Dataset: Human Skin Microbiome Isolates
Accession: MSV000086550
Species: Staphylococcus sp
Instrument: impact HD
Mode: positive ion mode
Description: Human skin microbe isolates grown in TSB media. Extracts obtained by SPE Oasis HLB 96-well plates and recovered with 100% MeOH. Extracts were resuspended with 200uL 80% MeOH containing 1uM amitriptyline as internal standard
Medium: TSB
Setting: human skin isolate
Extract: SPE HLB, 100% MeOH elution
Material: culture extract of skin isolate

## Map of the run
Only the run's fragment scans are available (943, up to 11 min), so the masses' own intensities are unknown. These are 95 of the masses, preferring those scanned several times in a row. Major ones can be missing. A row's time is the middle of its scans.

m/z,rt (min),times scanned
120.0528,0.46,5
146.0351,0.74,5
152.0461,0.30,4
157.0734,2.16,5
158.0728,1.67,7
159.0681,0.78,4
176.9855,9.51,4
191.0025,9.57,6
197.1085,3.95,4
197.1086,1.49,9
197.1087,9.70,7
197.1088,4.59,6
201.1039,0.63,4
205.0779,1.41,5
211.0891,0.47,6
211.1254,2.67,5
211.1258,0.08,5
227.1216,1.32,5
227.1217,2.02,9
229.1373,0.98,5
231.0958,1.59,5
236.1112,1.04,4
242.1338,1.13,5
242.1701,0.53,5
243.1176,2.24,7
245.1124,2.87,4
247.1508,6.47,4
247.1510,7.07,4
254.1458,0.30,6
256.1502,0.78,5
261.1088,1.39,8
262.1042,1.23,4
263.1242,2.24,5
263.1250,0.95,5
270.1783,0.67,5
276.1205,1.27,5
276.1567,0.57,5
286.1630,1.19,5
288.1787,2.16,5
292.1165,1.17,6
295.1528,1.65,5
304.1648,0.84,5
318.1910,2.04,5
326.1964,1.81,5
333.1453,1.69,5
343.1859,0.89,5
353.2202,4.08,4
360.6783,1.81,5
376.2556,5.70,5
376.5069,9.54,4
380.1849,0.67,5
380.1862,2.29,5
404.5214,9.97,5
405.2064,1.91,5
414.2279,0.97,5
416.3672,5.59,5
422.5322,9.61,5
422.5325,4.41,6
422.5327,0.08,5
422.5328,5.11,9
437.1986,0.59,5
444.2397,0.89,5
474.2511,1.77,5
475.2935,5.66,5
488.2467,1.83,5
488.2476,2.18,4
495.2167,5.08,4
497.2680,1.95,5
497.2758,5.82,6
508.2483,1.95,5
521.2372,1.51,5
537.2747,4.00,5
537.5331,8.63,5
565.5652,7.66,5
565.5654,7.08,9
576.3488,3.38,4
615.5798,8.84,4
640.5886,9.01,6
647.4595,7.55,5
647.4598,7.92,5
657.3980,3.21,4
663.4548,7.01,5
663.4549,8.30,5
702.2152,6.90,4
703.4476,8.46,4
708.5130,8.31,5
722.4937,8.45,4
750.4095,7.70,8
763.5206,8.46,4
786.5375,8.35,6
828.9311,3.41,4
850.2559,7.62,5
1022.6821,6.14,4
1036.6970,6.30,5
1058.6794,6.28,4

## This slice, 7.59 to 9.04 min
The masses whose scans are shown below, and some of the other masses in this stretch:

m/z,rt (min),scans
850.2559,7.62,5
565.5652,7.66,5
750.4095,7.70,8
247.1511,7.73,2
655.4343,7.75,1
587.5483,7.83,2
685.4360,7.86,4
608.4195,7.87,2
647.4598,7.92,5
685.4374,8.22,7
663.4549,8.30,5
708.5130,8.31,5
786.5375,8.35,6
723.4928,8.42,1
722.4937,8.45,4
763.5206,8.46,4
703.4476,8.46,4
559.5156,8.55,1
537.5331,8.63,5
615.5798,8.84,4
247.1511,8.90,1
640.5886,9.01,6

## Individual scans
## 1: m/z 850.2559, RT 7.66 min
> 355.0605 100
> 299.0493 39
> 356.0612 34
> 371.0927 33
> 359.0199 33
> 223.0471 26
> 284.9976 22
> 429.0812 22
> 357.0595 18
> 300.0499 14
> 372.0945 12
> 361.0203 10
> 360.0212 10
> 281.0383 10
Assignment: Best ion formula, uncertain: C42H44NO18+. This ion alone may not settle the call.
Peak assignments: m/z 223.0471 C10H9NO5+• | m/z 357.0595 C18H13O8+ | m/z 361.0203 C16H9O10+ | m/z 371.0927 C23H15O5+ | m/z 429.0812 C21H17O10+

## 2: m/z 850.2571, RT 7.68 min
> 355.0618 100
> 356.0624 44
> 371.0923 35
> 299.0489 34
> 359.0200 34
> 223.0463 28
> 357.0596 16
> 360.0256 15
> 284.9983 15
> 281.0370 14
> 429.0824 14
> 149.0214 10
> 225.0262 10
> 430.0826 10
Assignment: Best ion formula, uncertain: C42H44NO18+. This ion alone may not settle the call.
Peak assignments: m/z 225.0262 C9H7NO6+• | m/z 281.0370 C8H11NO10+• | m/z 357.0596 C18H13O8+ | m/z 371.0923 C23H15O5+ | m/z 429.0824 C21H17O10+ | m/z 430.0826 C13H20NO15+

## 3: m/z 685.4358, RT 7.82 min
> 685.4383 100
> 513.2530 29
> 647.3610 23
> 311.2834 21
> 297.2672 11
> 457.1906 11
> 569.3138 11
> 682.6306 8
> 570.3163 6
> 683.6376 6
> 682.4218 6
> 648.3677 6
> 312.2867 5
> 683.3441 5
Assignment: Tentatively Tris(2,4-di-tert-butylphenyl)phosphate, CC(C)(C)c1ccc(OP(=O)(Oc2ccc(C(C)(C)C)cc2C(C)(C)C)Oc2ccc(C(C)(C)C)cc2C(C)(C)C)c(C(C)(C)C)c1 or a related isomer (C42H63O4P, [M+Na]+). Likely class: Organic phosphoric acids and derivatives. This ion alone may not settle the call.
Peak assignments: m/z 457.1906 C27H31NaO3P+ | m/z 513.2530 C31H39NaO3P+ (C11H24O lost) | m/z 569.3138 C35H47NaO3P+ (C7H16O lost) | m/z 685.4383 precursor

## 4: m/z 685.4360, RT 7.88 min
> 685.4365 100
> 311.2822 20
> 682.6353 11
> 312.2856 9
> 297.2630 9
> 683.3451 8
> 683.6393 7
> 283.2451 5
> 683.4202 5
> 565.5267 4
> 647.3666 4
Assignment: The ion is C42H63NaO4P+. This ion alone may not settle the call.

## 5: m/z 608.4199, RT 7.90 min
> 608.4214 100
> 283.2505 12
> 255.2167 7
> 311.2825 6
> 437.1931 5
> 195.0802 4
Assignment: Best ion formula, uncertain: C31H64NO6P2+. A better scan would help confirm this.
Peak assignments: m/z 195.0802 C14H11O+ | m/z 608.4214 precursor

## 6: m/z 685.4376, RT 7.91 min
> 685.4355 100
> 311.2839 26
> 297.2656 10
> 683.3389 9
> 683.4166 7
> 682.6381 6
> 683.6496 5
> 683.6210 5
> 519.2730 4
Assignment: The ion is C42H63NaO4P+. This ion alone may not settle the call.

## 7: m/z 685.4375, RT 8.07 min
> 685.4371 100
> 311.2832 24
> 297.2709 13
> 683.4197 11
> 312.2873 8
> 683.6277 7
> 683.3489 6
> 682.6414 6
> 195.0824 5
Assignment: Best ion formula, uncertain: C42H63NaO4P+. This ion alone may not settle the call.

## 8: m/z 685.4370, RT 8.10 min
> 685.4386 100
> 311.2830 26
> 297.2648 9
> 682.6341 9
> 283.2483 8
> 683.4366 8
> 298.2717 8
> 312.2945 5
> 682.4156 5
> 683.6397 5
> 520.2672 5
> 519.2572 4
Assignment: Best ion formula, uncertain: C42H63NaO4P+. This ion alone may not settle the call.

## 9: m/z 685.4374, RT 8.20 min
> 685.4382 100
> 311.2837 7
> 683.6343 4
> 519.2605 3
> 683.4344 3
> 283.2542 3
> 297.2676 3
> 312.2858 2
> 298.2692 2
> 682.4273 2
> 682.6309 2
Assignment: The ion is C42H63NaO4P+. This ion alone may not settle the call.

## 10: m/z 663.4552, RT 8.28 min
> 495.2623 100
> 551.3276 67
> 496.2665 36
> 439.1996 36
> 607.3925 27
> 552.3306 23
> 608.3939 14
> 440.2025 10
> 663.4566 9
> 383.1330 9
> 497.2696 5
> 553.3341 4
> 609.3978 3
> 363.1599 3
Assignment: The ion is C42H64O4P+. A better scan would help confirm this.

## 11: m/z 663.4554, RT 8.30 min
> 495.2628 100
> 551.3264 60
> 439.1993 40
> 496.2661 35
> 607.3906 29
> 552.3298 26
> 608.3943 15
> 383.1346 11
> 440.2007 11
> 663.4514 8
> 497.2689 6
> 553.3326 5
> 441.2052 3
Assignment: The ion is C42H64O4P+. A better scan would help confirm this.

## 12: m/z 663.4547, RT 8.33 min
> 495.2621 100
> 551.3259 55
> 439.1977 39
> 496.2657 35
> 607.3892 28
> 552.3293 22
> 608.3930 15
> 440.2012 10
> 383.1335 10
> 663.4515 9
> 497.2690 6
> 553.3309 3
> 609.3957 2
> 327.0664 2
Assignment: The ion is C42H64O4P+. A better scan would help confirm this.

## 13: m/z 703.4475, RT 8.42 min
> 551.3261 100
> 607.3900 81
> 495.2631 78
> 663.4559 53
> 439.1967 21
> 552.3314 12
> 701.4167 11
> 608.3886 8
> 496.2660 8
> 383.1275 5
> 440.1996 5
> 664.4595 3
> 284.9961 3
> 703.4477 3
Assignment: Best ion formula, uncertain: C42H65NaO5P+.
Peak assignments: m/z 495.2631 C28H41NaO4P+ | m/z 551.3261 C32H49NaO4P+ (C10H16O lost) | m/z 663.4559 C42H64O4P+ (HNaO lost) | m/z 703.4477 precursor

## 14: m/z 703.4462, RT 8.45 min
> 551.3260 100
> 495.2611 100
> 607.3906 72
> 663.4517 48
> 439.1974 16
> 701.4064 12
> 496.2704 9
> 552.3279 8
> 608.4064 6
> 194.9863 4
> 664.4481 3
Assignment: Best ion formula, uncertain: C42H65NaO5P+.
Peak assignments: m/z 551.3260 C32H49NaO4P+ (C10H16O lost)

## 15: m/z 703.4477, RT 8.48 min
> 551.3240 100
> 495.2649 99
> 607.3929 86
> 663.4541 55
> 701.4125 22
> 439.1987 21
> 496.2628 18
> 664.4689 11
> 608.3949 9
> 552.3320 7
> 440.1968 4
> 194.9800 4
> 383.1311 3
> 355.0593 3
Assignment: Best ion formula, uncertain: C42H65NaO5P+.
Peak assignments: m/z 607.3929 C38H56O4P+ (C4H9NaO lost) | m/z 663.4541 C42H64O4P+ (HNaO lost)

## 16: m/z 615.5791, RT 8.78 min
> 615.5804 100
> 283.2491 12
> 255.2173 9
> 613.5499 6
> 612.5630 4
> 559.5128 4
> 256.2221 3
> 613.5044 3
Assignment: Best ion formula, uncertain: C38H76N2NaO2+. A better scan would help confirm this.

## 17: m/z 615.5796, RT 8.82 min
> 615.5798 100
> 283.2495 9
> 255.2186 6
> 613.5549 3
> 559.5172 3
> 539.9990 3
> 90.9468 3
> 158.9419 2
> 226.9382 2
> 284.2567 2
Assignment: Best ion formula, uncertain: C38H76N2NaO2+. A better scan would help confirm this.

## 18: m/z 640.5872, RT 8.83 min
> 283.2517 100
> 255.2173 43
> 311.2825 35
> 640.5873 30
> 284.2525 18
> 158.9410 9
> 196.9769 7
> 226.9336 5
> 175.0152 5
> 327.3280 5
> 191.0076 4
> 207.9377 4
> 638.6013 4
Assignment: Best ion formula, uncertain: C39H78NO5+.

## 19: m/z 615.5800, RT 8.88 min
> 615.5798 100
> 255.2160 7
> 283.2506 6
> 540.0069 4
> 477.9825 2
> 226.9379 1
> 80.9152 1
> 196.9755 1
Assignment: Best ion formula, uncertain: C38H76N2NaO2+. A better scan would help confirm this.

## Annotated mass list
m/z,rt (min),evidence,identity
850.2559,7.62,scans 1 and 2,tentatively C42H44NO18+
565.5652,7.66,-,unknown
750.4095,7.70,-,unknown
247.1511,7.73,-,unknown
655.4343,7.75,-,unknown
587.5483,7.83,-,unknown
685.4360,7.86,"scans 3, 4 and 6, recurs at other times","tentatively Tris(2,4-di-tert-butylphenyl)phosphate or an isomer, C42H63O4P [M+Na]+, usually a lab contaminant (perhaps background, or a peak's tail)"
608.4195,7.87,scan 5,tentatively C31H64NO6P2+
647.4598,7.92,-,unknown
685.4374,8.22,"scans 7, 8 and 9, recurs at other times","tentatively C42H63NaO4P+ (perhaps background, or a peak's tail)"
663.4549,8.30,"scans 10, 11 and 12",probably C42H64O4P+
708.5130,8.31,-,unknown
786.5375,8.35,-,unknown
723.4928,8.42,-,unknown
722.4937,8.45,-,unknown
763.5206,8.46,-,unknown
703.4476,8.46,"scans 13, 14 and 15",tentatively C42H65NaO5P+
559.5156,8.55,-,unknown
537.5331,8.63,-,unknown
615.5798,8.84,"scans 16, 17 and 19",tentatively C38H76N2NaO2+
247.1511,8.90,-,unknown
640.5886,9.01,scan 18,tentatively C39H78NO5+